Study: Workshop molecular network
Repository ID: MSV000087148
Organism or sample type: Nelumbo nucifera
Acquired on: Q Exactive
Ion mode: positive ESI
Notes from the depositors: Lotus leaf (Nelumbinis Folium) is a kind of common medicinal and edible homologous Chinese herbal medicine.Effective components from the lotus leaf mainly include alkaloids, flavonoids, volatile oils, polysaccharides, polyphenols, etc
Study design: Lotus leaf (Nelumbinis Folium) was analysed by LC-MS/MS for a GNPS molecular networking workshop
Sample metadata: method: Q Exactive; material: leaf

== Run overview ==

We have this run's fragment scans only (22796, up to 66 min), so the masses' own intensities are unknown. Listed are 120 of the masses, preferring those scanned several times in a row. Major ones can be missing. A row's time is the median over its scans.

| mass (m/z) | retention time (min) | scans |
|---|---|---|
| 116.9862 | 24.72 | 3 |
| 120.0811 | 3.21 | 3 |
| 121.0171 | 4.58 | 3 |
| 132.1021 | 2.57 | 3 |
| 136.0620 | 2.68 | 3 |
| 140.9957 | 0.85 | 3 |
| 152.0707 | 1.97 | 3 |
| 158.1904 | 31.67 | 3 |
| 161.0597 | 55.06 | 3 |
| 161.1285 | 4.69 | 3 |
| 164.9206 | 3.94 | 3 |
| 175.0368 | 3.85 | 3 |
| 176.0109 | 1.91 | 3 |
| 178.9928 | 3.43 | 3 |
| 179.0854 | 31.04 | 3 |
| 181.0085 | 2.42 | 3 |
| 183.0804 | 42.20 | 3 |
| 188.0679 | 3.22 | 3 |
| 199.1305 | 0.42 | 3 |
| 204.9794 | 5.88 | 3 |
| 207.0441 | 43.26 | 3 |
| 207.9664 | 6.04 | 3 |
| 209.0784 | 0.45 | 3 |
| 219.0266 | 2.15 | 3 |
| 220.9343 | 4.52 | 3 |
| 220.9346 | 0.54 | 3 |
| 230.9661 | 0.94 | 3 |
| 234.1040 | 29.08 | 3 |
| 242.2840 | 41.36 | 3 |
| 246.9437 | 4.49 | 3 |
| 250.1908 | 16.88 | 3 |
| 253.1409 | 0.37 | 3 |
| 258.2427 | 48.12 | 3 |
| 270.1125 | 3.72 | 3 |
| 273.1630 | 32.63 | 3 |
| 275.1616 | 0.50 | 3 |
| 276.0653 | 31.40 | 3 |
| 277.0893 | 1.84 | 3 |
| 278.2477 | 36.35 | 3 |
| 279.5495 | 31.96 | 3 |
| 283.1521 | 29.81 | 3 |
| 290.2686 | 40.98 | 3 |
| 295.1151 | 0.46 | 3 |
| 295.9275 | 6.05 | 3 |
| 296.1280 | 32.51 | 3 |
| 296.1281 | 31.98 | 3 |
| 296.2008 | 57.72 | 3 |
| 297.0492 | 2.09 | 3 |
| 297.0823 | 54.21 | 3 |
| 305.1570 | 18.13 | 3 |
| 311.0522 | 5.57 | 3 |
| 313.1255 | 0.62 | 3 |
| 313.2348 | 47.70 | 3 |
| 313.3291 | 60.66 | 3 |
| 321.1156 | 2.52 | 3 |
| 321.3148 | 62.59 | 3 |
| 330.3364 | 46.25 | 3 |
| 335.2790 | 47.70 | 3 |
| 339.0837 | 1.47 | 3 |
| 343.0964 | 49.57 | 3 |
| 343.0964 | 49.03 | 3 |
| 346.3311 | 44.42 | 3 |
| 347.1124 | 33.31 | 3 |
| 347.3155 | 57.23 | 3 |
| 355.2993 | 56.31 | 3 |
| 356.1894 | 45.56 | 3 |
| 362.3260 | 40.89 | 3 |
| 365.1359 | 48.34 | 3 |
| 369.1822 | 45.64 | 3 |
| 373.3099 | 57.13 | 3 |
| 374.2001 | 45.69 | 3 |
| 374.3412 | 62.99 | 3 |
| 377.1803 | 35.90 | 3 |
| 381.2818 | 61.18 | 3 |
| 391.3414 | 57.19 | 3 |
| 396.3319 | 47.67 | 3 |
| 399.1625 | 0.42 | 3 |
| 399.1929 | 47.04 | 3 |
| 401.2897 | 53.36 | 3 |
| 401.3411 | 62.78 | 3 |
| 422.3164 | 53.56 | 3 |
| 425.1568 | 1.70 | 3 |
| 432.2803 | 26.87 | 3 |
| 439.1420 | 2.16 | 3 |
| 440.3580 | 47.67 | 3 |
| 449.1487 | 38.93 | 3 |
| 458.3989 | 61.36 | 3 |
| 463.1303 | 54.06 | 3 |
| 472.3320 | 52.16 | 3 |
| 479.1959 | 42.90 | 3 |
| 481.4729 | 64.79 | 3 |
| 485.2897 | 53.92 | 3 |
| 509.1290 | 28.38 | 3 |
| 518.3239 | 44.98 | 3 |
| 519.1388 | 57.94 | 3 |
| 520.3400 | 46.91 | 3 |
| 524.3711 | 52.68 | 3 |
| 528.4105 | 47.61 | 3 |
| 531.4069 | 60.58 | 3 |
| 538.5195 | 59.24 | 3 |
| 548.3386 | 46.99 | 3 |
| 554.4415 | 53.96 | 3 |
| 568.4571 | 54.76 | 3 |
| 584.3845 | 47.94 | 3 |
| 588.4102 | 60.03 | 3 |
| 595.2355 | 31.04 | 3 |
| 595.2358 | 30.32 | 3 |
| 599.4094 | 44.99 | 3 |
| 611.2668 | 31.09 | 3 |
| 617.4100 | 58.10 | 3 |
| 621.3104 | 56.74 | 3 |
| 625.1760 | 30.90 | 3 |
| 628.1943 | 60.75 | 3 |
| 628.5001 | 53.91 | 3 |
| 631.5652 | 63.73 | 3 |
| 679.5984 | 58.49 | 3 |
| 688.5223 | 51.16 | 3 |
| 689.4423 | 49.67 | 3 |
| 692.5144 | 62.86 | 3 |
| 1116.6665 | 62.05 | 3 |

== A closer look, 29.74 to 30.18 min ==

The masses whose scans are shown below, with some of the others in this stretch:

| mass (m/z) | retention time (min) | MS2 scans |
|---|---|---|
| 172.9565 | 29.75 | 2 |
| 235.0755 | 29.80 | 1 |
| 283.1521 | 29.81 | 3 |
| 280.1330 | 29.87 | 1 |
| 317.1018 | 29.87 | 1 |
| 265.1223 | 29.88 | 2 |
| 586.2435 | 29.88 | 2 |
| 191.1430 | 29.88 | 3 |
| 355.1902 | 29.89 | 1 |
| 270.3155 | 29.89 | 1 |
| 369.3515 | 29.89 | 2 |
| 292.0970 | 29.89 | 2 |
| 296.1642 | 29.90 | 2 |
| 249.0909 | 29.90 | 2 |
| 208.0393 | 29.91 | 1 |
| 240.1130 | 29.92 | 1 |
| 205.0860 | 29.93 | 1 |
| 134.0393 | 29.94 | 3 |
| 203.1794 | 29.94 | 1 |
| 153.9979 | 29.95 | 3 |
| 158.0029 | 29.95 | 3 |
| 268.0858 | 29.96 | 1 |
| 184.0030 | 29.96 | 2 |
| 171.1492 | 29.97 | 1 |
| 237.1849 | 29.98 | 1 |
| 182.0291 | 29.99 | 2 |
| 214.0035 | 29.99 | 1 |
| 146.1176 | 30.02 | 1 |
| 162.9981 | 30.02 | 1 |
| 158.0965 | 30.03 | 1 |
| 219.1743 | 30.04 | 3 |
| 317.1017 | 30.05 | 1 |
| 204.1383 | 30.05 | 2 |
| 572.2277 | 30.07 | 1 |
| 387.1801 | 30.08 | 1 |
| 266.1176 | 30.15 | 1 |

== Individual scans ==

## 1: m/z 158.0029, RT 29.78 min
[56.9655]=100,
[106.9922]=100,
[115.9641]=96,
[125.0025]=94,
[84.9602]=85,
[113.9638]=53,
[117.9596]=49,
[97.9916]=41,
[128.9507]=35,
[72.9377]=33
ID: Reads as inorganic or metal-containing ion.

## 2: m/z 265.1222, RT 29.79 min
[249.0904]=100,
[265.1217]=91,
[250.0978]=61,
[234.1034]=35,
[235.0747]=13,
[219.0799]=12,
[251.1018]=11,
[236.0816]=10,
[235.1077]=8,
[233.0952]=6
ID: Ion formula C18H17O2+; adduct and structure open. Possibly formed in the source.
Annotated peaks: 219.0799: C16H11O+ loss of C2H6O; 234.1034: C17H14O+•; 235.0747: C16H11O2+ loss of C2H6; 249.0904: C17H13O2+ loss of CH4; 265.1217: C18H17O2+ (precursor)

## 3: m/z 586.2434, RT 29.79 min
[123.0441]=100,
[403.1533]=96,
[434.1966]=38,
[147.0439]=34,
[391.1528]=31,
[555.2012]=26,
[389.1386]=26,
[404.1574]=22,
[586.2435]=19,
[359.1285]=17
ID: Likely formula C34H35NO8 ([M+H]+, ion C34H36NO8+).
Annotated peaks: 123.0441: C7H7O2+; 147.0439: C9H7O2+; 359.1285: C23H19O4+; 389.1386: C24H21O5+; 403.1533: C25H23O5+; 434.1966: C26H28NO5+; 555.2012: C33H31O8+ loss of CH5N; 586.2435: C34H36NO8+ (precursor)

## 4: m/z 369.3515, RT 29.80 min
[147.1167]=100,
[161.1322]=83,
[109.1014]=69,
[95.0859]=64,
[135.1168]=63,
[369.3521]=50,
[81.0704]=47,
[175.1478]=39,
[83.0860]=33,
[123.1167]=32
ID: Ion formula C27H45+; adduct and structure open.
Annotated peaks: 81.0704: C6H9+; 83.0860: C6H11+; 95.0859: C7H11+; 109.1014: C8H13+; 123.1167: C9H15+; 135.1168: C10H15+; 147.1167: C11H15+; 161.1322: C12H17+; 175.1478: C13H19+; 369.3521: C27H45+ (precursor)

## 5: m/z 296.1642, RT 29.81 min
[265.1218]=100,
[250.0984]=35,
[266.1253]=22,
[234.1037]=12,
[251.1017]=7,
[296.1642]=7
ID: Neutral formula C19H21NO2 ([M+H]+); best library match Nuciferine, SMILES c1ccc2c(c1)-c1c(OC)c(OC)cc3c1C(C2)N(C)CC3.
Annotated peaks: 234.1037: C17H14O+•; 250.0984: C17H14O2+•; 265.1218: C18H17O2+ loss of CH5N; 296.1642: C19H22NO2+ (precursor)

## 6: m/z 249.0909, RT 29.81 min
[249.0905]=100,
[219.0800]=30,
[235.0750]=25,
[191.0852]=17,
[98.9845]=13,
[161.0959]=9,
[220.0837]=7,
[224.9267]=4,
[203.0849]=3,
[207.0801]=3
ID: Ion formula C17H13O2+; adduct and structure open.
Annotated peaks: 191.0852: C15H11+ loss of C2H2O2; 203.0849: C16H11+ loss of CH2O2; 207.0801: C15H11O+ loss of C2H2O; 219.0800: C16H11O+ loss of CH2O; 235.0750: C16H11O2+ loss of CH2; 249.0905: C17H13O2+ (precursor)

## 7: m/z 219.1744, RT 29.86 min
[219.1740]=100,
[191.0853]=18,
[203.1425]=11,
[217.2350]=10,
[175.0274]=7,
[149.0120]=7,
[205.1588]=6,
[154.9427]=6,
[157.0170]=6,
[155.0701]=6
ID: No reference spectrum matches. Formula: undetermined.

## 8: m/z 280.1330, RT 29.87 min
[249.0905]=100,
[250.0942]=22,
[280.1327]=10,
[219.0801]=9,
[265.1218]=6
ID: Ion formula C18H18NO2+; adduct and structure open.
Annotated peaks: 219.0801: C16H11O+ loss of C2H7NO; 249.0905: C17H13O2+ loss of CH5N; 280.1327: C18H18NO2+ (precursor)

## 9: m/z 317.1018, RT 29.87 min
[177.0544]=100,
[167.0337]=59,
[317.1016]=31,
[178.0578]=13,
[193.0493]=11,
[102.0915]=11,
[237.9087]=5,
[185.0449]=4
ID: Likely formula C17H16O6 ([M+H]+, ion C17H17O6+).
Annotated peaks: 167.0337: C8H7O4+; 177.0544: C10H9O3+; 185.0449: C8H9O5+; 193.0493: C10H9O4+; 317.1016: C17H17O6+ (precursor)
Candidates for C17H16O6 [M+H]+, with the chance of each: COc1cc(O)c(C(=O)C=Cc2ccc(O)c(OC)c2)c(O)c1 (0.05); Eriodictyol 7,3'-dimethyl ether, COc1cc(O)c2c(c1)OC(c1ccc(O)c(OC)c1)CC2=O (0.05); not listed (0.90)

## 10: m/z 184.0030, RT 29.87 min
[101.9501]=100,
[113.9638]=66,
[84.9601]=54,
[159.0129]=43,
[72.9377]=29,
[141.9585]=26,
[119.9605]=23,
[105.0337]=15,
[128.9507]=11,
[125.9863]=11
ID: Reads as inorganic or metal-containing ion.

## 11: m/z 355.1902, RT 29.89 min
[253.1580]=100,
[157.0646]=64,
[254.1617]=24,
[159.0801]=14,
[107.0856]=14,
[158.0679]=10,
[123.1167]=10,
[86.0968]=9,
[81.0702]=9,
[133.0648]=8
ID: Likely formula C22H26O4 ([M+H]+, ion C22H27O4+).
Annotated peaks: 81.0702: C6H9+; 107.0856: C8H11+; 123.1167: C9H15+; 133.0648: C9H9O+; 157.0646: C11H9O+; 159.0801: C11H11O+; 253.1580: C18H21O+
Candidates for C22H26O4 [M+H]+, with the chance of each: CC(=O)Oc1ccc2c(c1)CCC1C2=CCC2(C)C(OC(C)=O)CCC12 (0.22); not listed (0.78)

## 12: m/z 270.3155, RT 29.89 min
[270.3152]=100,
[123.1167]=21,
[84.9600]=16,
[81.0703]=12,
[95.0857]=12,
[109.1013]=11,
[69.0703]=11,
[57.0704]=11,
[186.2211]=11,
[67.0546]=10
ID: Best ion formula, uncertain: C18H40N+.

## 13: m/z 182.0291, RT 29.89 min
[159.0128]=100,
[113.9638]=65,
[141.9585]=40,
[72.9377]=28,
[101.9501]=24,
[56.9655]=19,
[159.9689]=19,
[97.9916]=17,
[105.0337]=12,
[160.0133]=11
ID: Reads as inorganic or metal-containing ion.

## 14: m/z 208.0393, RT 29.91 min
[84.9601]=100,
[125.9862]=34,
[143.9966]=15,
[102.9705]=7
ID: Reads as inorganic or metal-containing ion.

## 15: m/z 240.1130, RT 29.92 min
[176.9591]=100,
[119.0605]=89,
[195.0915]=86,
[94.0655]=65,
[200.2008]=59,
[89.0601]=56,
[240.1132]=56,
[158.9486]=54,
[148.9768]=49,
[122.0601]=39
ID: Likely formula C14H13N3O ([M+H]+, ion C14H14N3O+).

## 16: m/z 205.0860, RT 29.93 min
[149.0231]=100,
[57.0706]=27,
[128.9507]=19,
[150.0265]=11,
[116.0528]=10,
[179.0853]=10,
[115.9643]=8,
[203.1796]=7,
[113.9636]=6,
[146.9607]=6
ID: Best ion formula, uncertain: C12H13O3+.
Annotated peaks: 57.0706: C4H9+; 149.0231: C8H5O3+ loss of C4H8
Candidates for C12H14O4 [M+H-H2O]+, with the chance of each: Diethyl phthalate, CCOC(=O)c1ccccc1C(=O)OCC (0.21); Monobutyl phthalate, CCCCOC(=O)c1ccccc1C(=O)O (0.08); not listed (0.71)

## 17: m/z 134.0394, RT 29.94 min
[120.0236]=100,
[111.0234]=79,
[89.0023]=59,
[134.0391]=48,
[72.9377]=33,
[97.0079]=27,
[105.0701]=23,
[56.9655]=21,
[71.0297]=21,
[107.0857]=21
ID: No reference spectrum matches. Formula: undetermined.

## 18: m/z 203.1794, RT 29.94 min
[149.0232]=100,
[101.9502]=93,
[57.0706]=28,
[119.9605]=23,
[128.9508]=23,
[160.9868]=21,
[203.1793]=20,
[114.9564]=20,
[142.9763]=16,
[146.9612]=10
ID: Best ion formula, uncertain: C15H23+. Some main peaks are unassigned, so the spectrum may be mixed.

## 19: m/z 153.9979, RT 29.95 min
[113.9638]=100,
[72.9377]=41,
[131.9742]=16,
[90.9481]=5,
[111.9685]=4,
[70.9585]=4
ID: Reads as inorganic or metal-containing ion.

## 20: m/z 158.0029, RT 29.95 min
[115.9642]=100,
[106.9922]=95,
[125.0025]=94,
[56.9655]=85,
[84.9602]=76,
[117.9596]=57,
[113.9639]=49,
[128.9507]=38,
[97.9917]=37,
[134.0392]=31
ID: Reads as inorganic or metal-containing ion.

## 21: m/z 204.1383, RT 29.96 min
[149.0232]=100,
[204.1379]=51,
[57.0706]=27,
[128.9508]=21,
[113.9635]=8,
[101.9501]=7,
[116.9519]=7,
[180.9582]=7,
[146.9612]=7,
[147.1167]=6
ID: Best ion formula, uncertain: C13H18NO+. The call may need more than this one scan. Some main peaks are unassigned, so the spectrum may be mixed.

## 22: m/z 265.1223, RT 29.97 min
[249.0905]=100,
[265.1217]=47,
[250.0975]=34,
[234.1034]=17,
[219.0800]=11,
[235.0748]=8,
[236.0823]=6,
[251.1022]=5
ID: Ion formula C18H17O2+; adduct and structure open. Possibly formed in the source.
Annotated peaks: 219.0800: C16H11O+ loss of C2H6O; 234.1034: C17H14O+•; 235.0748: C16H11O2+ loss of C2H6; 249.0905: C17H13O2+ loss of CH4; 265.1217: C18H17O2+ (precursor)

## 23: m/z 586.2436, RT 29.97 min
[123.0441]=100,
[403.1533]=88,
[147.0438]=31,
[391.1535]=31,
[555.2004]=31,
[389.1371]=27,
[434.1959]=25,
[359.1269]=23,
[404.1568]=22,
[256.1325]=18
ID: Likely formula C34H35NO8 ([M+H]+, ion C34H36NO8+).
Annotated peaks: 123.0441: C7H7O2+; 147.0438: C9H7O2+; 391.1535: C24H23O5+; 403.1533: C25H23O5+; 434.1959: C26H28NO5+; 555.2004: C33H31O8+ loss of CH5N

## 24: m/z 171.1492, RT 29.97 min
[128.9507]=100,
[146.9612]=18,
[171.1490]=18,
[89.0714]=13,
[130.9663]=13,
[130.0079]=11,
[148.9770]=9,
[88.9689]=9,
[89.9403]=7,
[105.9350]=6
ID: Best ion formula, uncertain: C9H19N2O+. The call may need more than this one scan. Some main peaks are unassigned, so the spectrum may be mixed.

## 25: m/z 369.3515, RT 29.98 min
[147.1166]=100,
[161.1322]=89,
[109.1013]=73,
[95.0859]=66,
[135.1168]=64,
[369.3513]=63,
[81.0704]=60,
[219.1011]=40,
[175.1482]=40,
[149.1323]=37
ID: Ion formula C27H45+; adduct and structure open.
Annotated peaks: 81.0704: C6H9+; 95.0859: C7H11+; 109.1013: C8H13+; 135.1168: C10H15+; 147.1166: C11H15+; 149.1323: C11H17+; 161.1322: C12H17+; 175.1482: C13H19+; 369.3513: C27H45+ (precursor)

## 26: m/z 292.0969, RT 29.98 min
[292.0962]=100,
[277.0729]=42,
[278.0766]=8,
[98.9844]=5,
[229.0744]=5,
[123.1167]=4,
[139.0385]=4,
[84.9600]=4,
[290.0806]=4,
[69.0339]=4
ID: Best ion formula, uncertain: C18H14NO3+.
Annotated peaks: 69.0339: C4H5O+; 139.0385: C7H7O3+; 229.0744: C13H11NO3+•; 277.0729: C17H11NO3+•; 292.0962: C18H14NO3+ (precursor)
Candidates for C18H13NO3 [M+H]+, with the chance of each: Lysicamine, COc1cc2ccnc3c2c(c1OC)-c1ccccc1C3=O (0.10); not listed (0.90)

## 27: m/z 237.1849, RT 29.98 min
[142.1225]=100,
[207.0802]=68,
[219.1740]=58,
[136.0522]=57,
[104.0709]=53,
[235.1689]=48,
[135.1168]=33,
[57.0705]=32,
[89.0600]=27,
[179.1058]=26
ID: Likely formula C15H24O2 ([M+H]+, ion C15H25O2+).

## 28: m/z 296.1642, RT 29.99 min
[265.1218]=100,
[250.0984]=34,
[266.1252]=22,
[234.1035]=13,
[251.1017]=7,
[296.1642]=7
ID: Neutral formula C19H21NO2 ([M+H]+); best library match Nuciferine, SMILES COc1cc2c3c(c1OC)-c1ccccc1CC3N(C)CC2.
Annotated peaks: 234.1035: C17H14O+•; 250.0984: C17H14O2+•; 265.1218: C18H17O2+ loss of CH5N; 296.1642: C19H22NO2+ (precursor)

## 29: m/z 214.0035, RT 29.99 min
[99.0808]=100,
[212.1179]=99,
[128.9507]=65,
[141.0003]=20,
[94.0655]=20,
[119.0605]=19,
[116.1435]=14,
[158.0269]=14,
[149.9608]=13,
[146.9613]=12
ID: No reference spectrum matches. Formula: undetermined.

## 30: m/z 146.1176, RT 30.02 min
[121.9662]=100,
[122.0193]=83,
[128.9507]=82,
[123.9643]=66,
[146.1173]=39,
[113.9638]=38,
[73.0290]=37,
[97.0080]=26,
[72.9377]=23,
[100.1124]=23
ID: Best ion formula, uncertain: C7H16NO2+. Some main peaks are unassigned, so the spectrum may be mixed.

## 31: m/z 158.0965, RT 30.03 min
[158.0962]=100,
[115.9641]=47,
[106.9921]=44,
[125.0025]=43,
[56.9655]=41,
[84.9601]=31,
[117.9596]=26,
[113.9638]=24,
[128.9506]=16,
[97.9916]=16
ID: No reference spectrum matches. Formula: undetermined.

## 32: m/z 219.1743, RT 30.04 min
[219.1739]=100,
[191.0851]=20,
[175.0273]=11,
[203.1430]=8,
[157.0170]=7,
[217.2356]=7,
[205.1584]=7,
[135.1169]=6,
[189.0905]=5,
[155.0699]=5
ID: Likely formula C15H22O ([M+H]+, ion C15H23O+).

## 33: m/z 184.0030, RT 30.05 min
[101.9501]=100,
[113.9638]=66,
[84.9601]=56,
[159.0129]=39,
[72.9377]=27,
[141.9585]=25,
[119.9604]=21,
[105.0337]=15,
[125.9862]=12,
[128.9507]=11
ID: Reads as inorganic or metal-containing ion.

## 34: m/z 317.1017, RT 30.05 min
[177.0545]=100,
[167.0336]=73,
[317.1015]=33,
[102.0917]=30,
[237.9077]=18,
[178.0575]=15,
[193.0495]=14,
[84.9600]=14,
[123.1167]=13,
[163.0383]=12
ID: Tentatively Persicogenin, COc1cc(O)c2c(c1)OC(c1ccc(OC)c(O)c1)CC2=O or a related isomer (C17H16O6, [M+H]+).
Annotated peaks: 163.0383: C9H7O3+; 167.0336: C8H7O4+; 177.0545: C10H9O3+; 193.0495: C10H9O4+; 317.1015: C17H17O6+ (precursor)
Candidates for C17H16O6 [M+H]+, with the chance of each: Persicogenin, COc1cc(O)c2c(c1)OC(c1ccc(OC)c(O)c1)CC2=O (0.39); Eriodictyol 7,3'-dimethyl ether, COc1cc(O)c2c(c1)OC(c1ccc(O)c(OC)c1)CC2=O (0.03); not listed (0.58)

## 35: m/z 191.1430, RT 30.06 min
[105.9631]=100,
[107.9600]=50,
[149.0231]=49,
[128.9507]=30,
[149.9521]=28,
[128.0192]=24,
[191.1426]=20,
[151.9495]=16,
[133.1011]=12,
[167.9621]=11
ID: Best ion formula, uncertain: C13H19O+. Some main peaks are unassigned, so the spectrum may be mixed.

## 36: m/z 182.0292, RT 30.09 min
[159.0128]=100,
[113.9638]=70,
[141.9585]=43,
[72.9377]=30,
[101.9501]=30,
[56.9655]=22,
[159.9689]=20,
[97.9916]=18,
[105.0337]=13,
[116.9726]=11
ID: Reads as inorganic or metal-containing ion.

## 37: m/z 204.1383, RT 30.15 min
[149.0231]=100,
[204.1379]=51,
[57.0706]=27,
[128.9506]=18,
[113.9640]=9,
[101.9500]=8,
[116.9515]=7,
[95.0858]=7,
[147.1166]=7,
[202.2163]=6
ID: Best ion formula, uncertain: C13H18NO+. The call may need more than this one scan. Some main peaks are unassigned, so the spectrum may be mixed.

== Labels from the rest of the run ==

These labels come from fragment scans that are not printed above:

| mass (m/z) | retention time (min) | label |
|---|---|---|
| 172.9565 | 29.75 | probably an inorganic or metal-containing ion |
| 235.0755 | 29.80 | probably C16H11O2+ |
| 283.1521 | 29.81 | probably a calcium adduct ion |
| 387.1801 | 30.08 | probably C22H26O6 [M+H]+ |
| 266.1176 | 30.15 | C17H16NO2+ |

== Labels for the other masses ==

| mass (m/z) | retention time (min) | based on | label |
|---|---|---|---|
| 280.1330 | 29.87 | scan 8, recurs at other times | C18H18NO2+ (perhaps background, or a peak's tail) |
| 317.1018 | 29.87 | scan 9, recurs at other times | probably C17H16O6 [M+H]+ (perhaps background, or a peak's tail) |
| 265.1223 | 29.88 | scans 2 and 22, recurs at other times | C18H17O2+ (perhaps background, or a peak's tail) |
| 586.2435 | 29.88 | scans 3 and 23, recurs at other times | probably C34H35NO8 [M+H]+ (perhaps background, or a peak's tail) |
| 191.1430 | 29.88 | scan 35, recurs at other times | tentatively C13H19O+ (the spectrum may be mixed) (perhaps background, or a peak's tail) |
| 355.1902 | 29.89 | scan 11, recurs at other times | probably C22H26O4 [M+H]+ (perhaps background, or a peak's tail) |
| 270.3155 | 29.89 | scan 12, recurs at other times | tentatively C18H40N+ (perhaps background, or a peak's tail) |
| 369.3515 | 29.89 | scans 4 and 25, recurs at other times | C27H45+ (perhaps background, or a peak's tail) |
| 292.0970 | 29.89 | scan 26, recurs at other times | tentatively C18H14NO3+ (perhaps background, or a peak's tail) |
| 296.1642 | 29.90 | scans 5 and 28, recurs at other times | putatively Nuciferine, C19H21NO2 [M+H]+ (perhaps background, or a peak's tail) |
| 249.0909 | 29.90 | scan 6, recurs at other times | C17H13O2+ (perhaps background, or a peak's tail) |
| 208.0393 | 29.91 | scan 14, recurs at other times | probably an inorganic or metal-containing ion (perhaps background, or a peak's tail) |
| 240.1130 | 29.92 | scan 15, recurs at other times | probably C14H13N3O [M+H]+ (perhaps background, or a peak's tail) |
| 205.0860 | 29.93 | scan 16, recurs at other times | tentatively C12H13O3+ (perhaps background, or a peak's tail) |
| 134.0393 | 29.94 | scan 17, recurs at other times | unknown (perhaps background, or a peak's tail) |
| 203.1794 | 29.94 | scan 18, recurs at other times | tentatively C15H23+ (the spectrum may be mixed) (perhaps background, or a peak's tail) |
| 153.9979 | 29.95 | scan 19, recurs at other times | probably an inorganic or metal-containing ion (perhaps background, or a peak's tail) |
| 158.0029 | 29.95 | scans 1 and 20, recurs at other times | probably an inorganic or metal-containing ion (perhaps background, or a peak's tail) |
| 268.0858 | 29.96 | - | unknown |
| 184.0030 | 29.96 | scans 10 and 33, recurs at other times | probably an inorganic or metal-containing ion (perhaps background, or a peak's tail) |
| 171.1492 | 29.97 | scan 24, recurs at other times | tentatively C9H19N2O+ (the spectrum may be mixed) (perhaps background, or a peak's tail) |
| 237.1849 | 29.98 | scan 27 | probably C15H24O2 [M+H]+ |
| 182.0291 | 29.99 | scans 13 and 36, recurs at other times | probably an inorganic or metal-containing ion (perhaps background, or a peak's tail) |
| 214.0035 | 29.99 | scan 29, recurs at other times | unknown (perhaps background, or a peak's tail) |
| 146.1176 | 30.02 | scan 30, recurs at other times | tentatively C7H16NO2+ (the spectrum may be mixed) (perhaps background, or a peak's tail) |
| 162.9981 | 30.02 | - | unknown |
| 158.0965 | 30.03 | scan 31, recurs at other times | unknown (perhaps background, or a peak's tail) |
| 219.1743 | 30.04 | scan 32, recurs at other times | probably C15H22O [M+H]+ (perhaps background, or a peak's tail) |
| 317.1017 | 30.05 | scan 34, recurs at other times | tentatively Persicogenin or an isomer, C17H16O6 [M+H]+ (perhaps background, or a peak's tail) |
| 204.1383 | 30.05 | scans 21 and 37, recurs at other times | tentatively C13H18NO+ (the spectrum may be mixed) (perhaps background, or a peak's tail) |
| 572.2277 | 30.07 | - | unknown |